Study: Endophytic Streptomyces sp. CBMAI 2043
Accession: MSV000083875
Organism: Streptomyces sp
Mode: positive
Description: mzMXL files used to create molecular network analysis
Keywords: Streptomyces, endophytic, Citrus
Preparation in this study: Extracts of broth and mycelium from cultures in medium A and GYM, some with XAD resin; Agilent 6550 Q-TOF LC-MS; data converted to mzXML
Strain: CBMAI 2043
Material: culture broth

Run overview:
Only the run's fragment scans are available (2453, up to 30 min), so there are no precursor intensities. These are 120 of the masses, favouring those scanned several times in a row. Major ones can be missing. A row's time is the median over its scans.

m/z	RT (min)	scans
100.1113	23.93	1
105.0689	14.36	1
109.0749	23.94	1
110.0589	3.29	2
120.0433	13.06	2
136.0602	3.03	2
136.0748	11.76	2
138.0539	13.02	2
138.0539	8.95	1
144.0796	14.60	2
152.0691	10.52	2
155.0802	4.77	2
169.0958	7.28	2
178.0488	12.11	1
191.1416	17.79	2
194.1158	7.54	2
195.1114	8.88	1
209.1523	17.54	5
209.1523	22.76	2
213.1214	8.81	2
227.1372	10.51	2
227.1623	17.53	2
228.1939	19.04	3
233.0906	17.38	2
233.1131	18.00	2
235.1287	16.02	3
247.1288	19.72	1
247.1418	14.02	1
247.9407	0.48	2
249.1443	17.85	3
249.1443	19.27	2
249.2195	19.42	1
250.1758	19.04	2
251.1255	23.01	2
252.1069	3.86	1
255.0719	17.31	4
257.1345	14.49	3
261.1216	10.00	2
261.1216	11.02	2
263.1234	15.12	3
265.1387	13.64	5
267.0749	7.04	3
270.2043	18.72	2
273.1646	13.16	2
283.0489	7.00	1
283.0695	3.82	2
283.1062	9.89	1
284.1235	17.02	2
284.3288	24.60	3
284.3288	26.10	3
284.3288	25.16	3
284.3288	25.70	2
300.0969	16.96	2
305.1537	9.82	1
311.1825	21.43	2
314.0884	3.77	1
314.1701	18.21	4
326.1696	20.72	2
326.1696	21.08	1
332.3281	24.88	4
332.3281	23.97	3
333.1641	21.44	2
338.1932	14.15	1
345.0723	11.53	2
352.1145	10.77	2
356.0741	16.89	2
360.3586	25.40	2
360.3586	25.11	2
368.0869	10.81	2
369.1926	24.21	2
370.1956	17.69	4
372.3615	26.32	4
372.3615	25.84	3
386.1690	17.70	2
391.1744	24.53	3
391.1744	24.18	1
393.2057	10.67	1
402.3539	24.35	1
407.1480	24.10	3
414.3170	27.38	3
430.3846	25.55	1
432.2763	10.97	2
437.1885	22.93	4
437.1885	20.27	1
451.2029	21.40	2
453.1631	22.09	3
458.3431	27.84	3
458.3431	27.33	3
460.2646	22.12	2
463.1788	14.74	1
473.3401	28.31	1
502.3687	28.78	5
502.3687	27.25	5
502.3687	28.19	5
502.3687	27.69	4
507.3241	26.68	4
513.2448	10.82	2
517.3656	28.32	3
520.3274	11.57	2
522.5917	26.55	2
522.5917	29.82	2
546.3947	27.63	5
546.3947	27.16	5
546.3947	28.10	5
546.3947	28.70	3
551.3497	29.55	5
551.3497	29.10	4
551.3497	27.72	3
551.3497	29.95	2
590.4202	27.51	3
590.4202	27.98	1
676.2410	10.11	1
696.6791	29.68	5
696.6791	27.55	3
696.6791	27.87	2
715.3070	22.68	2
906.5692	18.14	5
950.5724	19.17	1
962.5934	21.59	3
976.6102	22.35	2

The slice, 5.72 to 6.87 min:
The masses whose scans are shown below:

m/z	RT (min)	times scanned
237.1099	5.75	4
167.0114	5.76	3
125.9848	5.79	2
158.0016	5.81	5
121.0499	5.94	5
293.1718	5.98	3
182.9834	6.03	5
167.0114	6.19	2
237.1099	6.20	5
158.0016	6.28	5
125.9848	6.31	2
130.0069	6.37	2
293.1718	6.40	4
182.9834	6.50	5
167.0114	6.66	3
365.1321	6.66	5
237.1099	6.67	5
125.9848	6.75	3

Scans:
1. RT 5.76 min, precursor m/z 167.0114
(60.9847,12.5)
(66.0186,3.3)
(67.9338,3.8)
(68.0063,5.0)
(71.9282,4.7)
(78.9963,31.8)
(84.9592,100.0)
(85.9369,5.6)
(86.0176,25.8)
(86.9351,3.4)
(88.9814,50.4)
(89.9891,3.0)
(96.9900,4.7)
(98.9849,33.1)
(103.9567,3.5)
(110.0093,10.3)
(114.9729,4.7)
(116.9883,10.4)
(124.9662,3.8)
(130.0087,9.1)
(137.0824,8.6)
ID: Likely inorganic or metal-containing ion.

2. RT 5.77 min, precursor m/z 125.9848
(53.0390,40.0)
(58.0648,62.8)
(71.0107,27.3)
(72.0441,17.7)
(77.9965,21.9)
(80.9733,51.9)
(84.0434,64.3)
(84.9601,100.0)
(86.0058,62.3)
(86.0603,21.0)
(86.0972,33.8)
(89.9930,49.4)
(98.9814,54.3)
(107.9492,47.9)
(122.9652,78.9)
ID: No formula scored well. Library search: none.

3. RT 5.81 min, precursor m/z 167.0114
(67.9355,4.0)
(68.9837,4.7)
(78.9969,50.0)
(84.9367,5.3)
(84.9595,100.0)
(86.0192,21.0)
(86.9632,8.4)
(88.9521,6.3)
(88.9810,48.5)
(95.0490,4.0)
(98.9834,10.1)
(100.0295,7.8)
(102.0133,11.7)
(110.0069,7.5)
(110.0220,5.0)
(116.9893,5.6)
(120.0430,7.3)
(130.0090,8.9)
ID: Likely inorganic or metal-containing ion.

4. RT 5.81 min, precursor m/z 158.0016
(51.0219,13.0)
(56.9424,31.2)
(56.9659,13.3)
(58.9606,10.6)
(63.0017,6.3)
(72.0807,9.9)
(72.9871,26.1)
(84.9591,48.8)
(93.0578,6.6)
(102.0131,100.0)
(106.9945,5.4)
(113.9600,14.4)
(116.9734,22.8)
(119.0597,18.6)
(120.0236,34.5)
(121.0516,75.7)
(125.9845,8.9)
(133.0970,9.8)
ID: No formula scored well. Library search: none.

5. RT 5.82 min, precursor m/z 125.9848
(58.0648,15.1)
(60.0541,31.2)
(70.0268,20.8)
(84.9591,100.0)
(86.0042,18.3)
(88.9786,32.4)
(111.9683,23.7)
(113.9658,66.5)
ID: Likely inorganic or metal-containing ion.

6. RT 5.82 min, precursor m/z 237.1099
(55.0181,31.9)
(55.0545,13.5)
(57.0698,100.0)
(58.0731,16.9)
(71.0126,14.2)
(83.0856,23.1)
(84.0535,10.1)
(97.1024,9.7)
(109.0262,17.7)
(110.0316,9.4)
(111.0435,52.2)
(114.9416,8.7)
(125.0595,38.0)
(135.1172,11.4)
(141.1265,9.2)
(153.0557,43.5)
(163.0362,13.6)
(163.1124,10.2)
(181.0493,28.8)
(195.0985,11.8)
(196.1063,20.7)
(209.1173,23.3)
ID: Composition C13H17O4+; not identified further.
Peak formulas, by exact mass:
55.0181 C3H3O+
55.0545 C4H7+
57.0698 C4H9+
71.0126 C3H3O2+
83.0856 C6H11+
111.0435 C6H7O2+
125.0595 C7H9O2+
135.1172 C10H15+
153.0557 C8H9O3+
163.1124 C11H15O+
181.0493 C9H9O4+
209.1173 C12H17O3+

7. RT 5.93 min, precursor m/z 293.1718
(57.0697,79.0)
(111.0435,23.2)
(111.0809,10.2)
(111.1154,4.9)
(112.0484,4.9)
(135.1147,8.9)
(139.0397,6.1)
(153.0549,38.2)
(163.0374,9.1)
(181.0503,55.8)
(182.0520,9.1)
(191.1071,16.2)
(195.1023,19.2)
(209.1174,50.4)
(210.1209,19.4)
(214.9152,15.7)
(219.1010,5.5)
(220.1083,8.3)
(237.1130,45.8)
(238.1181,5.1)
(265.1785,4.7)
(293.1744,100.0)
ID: Losses from the precursor: C4H8 to 237.1130. Candidate ion formulas, none certain: C17H25O4+, score 0.60. The first would be C17H24O4 as [M+H]+. Assuming C17H25O4+: assigned ions: 237.1130 C13H17O4+, 219.1010 C13H15O3+, 209.1174 C12H17O3+, 195.1023 C11H15O3+, 191.1071 C12H15O2+, 181.0503 C9H9O4+, 153.0549 C8H9O3+, 139.0397 C7H7O3+, 111.0809 C7H11O+, 111.0435 C6H7O2+, 57.0697 C4H9+. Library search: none.

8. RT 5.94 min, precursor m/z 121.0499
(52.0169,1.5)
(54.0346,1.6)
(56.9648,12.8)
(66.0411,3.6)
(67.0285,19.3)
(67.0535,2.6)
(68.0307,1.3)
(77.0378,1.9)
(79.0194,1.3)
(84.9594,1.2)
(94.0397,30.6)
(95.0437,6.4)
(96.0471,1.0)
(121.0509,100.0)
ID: [M+H]+ of C5H4N4; best candidate, uncertain: Purine, c1ncc2nc[nH]c2n1.
Possible structures for C5H4N4 [M+H]+ (probability):
Purine, c1ncc2nc[nH]c2n1: 0.69
2,4,7,8-tetrazabicyclo[4.2.1]nona-1(8),2,4,6(9)-tetraene, C1=NC=Nc2cc1[nH]n2: 0.03
other: 0.28
Peak formulas, by exact mass:
54.0346 C3H4N+
67.0285 C3H3N2+
94.0397 C4H4N3+
121.0509 C5H5N4+ precursor

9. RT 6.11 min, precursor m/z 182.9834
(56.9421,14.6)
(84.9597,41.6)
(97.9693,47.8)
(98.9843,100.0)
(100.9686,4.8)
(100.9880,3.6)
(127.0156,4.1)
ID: Likely inorganic or metal-containing ion.

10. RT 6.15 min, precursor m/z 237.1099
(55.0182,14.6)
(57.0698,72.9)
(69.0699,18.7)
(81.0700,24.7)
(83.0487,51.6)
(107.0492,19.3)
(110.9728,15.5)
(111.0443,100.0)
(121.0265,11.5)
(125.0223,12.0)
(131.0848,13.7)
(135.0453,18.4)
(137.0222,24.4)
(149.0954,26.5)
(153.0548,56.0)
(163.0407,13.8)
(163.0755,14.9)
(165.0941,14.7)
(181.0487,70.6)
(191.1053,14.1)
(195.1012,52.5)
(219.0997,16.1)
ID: Composition C13H17O4+; not identified further. This scan alone may not settle the call.
Possible structures for C13H16O4 [M+H]+ (probability):
COc1cc2c(cc1OC)C(=O)CC(C)(C)O2: 0.13
other: 0.87
Peak formulas, by exact mass:
55.0182 C3H3O+
57.0698 C4H9+
69.0699 C5H9+
81.0700 C6H9+
83.0487 C5H7O+
107.0492 C7H7O+
111.0443 C6H7O2+
131.0848 C10H11+
149.0954 C10H13O+
153.0548 C8H9O3+
163.0755 C10H11O2+
181.0487 C9H9O4+
195.1012 C11H15O3+

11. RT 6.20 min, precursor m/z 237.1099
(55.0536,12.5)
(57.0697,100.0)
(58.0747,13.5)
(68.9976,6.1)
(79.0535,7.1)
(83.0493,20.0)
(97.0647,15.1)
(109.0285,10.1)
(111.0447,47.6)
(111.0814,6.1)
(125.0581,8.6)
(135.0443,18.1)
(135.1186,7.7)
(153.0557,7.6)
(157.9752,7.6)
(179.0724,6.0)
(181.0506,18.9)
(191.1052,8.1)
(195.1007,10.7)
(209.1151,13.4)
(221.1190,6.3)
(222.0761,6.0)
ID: Composition C13H17O4+; not identified further.
Peak formulas, by exact mass:
55.0536 C4H7+
57.0697 C4H9+
68.9976 C3HO2+
79.0535 C6H7+
83.0493 C5H7O+
97.0647 C6H9O+
109.0285 C6H5O2+
111.0447 C6H7O2+
111.0814 C7H11O+
135.0443 C8H7O2+
153.0557 C8H9O3+
181.0506 C9H9O4+

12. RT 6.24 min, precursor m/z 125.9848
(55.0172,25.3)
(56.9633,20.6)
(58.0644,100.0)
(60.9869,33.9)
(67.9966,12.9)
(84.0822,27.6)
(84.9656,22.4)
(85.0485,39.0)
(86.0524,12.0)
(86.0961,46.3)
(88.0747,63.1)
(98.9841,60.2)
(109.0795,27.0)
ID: No formula scored well. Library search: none.

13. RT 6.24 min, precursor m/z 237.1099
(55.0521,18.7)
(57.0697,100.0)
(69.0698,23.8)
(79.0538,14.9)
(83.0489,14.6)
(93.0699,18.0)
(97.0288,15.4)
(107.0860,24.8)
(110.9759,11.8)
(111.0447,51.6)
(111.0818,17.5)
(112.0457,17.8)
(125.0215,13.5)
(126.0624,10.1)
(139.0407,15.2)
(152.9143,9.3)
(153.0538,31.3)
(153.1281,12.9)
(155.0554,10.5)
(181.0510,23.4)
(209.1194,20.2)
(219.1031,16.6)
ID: Composition C13H17O4+; not identified further.
Peak formulas, by exact mass:
57.0697 C4H9+
69.0698 C5H9+
79.0538 C6H7+
83.0489 C5H7O+
93.0699 C7H9+
97.0288 C5H5O2+
107.0860 C8H11+
111.0447 C6H7O2+
153.0538 C8H9O3+
153.1281 C10H17O+

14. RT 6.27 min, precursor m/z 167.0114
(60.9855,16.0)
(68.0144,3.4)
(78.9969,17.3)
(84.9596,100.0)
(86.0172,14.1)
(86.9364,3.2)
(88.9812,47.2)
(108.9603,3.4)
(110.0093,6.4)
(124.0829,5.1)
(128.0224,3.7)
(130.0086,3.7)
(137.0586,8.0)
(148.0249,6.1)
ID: Likely inorganic or metal-containing ion.

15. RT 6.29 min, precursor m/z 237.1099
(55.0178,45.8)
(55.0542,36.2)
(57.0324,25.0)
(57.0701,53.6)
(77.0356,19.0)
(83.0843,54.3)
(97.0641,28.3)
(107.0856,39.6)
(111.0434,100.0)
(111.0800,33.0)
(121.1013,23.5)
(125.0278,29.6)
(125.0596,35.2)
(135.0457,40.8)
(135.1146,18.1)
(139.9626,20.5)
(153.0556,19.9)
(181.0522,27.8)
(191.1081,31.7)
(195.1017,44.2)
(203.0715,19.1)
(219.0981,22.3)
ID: Composition C13H17O4+; not identified further.
Possible structures for C13H16O4 [M+H]+ (probability):
O=C1CCCC(=O)C1CC1C(=O)CCCC1=O: 0.19
3-cyclohexyloxy-4-hydroxybenzoic acid, O=C(O)c1ccc(O)c(OC2CCCCC2)c1: 0.05
other: 0.76
Peak formulas, by exact mass:
55.0178 C3H3O+
55.0542 C4H7+
57.0701 C4H9+
97.0641 C6H9O+
107.0856 C8H11+
111.0434 C6H7O2+
111.0800 C7H11O+
121.1013 C9H13+
125.0596 C7H9O2+
153.0556 C8H9O3+
195.1017 C11H15O3+
203.0715 C12H11O3+

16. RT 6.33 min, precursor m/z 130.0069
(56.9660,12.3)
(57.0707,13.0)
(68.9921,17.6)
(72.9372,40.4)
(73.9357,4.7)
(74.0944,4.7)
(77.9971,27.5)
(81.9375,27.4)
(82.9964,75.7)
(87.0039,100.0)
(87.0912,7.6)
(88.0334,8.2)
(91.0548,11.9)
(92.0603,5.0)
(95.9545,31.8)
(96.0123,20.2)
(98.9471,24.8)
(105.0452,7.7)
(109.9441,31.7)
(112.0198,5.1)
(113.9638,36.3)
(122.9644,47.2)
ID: Likely iron adduct ion: FeC4H10O+.

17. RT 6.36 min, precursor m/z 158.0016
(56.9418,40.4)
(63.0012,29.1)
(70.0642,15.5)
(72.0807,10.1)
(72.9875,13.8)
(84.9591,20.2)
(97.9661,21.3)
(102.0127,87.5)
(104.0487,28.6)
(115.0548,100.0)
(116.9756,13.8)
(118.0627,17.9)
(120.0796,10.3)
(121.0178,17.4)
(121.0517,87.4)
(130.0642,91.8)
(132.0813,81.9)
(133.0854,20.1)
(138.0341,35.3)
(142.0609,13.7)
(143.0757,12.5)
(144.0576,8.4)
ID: No formula scored well. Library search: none.

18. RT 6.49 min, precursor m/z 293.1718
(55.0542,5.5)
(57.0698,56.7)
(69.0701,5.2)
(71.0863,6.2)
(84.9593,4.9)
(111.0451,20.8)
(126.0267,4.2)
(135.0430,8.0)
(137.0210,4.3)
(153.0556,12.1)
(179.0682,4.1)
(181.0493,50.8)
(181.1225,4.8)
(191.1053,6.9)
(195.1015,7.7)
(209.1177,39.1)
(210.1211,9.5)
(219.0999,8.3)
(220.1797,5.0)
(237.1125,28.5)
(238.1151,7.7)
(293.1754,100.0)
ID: Composition C17H25O4+; not identified further. This scan alone may not settle the call.
Peak formulas, by exact mass:
55.0542 C4H7+
57.0698 C4H9+
69.0701 C5H9+
71.0863 C5H11+
111.0451 C6H7O2+
153.0556 C8H9O3+
181.0493 C9H9O4+
181.1225 C11H17O2+
195.1015 C11H15O3+
209.1177 C12H17O3+
237.1125 C13H17O4+
293.1754 C17H25O4+ precursor

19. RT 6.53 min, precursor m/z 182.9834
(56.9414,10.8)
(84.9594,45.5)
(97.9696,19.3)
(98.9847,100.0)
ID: Likely inorganic or metal-containing ion.

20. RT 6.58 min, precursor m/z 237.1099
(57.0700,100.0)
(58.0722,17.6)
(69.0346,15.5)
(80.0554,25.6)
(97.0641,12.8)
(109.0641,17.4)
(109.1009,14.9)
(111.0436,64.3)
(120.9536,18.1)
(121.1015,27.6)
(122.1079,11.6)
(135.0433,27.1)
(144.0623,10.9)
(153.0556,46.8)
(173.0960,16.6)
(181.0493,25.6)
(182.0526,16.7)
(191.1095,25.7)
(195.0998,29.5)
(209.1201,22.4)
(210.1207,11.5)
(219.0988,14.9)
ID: Composition C13H17O4+; not identified further.
Peak formulas, by exact mass:
57.0700 C4H9+
97.0641 C6H9O+
109.0641 C7H9O+
109.1009 C8H13+
111.0436 C6H7O2+
121.1015 C9H13+
135.0433 C8H7O2+
153.0556 C8H9O3+
173.0960 C12H13O+
181.0493 C9H9O4+

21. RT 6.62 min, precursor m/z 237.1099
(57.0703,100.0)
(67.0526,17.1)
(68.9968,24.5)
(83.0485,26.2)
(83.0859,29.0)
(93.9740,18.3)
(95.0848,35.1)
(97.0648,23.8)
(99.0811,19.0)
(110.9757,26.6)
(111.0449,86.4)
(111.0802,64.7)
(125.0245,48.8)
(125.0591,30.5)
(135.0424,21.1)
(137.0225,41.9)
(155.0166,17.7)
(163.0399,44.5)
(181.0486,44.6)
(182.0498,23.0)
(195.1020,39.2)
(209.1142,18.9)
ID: Composition C13H17O4+; not identified further.
Peak formulas, by exact mass:
57.0703 C4H9+
68.9968 C3HO2+
83.0485 C5H7O+
83.0859 C6H11+
95.0848 C7H11+
97.0648 C6H9O+
99.0811 C6H11O+
111.0449 C6H7O2+
111.0802 C7H11O+
125.0591 C7H9O2+
137.0225 C7H5O3+
163.0399 C9H7O3+
195.1020 C11H15O3+

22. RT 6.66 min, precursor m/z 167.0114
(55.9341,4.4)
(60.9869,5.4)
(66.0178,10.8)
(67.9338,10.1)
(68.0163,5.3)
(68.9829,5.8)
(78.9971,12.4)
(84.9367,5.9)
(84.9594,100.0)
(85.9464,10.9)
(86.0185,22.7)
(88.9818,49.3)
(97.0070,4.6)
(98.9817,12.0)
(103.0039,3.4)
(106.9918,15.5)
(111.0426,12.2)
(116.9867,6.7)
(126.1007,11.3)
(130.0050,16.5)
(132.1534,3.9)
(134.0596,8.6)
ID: Likely inorganic or metal-containing ion.

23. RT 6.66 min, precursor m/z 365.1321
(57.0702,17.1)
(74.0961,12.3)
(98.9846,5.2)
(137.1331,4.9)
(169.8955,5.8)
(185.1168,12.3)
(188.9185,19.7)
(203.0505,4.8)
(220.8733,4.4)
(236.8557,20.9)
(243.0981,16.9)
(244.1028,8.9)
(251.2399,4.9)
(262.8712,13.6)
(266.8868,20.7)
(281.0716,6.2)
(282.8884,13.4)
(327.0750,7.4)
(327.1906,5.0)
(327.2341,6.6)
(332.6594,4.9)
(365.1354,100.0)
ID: Small ions: 137.1331 C10H17+, 74.0961 C4H12N+, 57.0702 C4H9+. No formula scored well. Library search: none.

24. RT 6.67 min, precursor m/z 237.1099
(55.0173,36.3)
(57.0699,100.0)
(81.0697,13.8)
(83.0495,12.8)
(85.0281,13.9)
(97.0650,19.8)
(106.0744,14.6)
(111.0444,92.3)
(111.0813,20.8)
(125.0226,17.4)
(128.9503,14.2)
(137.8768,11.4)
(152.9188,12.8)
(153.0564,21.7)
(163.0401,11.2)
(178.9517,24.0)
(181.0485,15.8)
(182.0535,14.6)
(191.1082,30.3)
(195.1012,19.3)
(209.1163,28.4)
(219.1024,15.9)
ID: Composition C13H17O4+; not identified further.
Peak formulas, by exact mass:
55.0173 C3H3O+
57.0699 C4H9+
81.0697 C6H9+
83.0495 C5H7O+
85.0281 C4H5O2+
97.0650 C6H9O+
111.0444 C6H7O2+
111.0813 C7H11O+
125.0226 C6H5O3+
163.0401 C9H7O3+
195.1012 C11H15O3+
209.1163 C12H17O3+
219.1024 C13H15O3+

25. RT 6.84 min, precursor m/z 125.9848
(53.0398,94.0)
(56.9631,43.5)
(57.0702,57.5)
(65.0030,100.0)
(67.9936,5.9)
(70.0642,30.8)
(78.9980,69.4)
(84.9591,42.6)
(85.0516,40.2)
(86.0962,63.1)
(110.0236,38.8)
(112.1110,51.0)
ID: No formula scored well. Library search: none.

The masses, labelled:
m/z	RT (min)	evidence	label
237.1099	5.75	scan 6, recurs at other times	C13H17O4+ (perhaps background, or a peak's tail)
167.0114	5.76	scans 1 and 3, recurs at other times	probably an inorganic or metal-containing ion (perhaps background, or a peak's tail)
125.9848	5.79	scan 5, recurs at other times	probably an inorganic or metal-containing ion (perhaps background, or a peak's tail)
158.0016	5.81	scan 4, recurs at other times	unlabelled (perhaps background, or a peak's tail)
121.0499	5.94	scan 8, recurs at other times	tentatively Purine, C5H4N4 [M+H]+ (perhaps background, or a peak's tail)
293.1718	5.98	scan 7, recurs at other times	unlabelled (perhaps background, or a peak's tail)
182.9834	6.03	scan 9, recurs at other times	probably an inorganic or metal-containing ion (perhaps background, or a peak's tail)
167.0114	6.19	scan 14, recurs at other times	probably an inorganic or metal-containing ion (perhaps background, or a peak's tail)
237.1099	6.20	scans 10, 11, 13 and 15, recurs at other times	probably C13H17O4+ (perhaps background, or a peak's tail)
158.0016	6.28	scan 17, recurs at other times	unlabelled (perhaps background, or a peak's tail)
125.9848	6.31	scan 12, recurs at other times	unlabelled (perhaps background, or a peak's tail)
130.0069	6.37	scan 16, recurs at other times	probably an iron adduct ion (perhaps background, or a peak's tail)
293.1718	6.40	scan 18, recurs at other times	probably C17H25O4+ (perhaps background, or a peak's tail)
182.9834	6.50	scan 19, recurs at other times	probably an inorganic or metal-containing ion (perhaps background, or a peak's tail)
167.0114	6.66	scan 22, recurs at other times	probably an inorganic or metal-containing ion (perhaps background, or a peak's tail)
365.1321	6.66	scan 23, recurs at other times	unlabelled (perhaps background, or a peak's tail)
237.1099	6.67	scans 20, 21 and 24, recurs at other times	C13H17O4+ (perhaps background, or a peak's tail)
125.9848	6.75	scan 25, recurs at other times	unlabelled (perhaps background, or a peak's tail)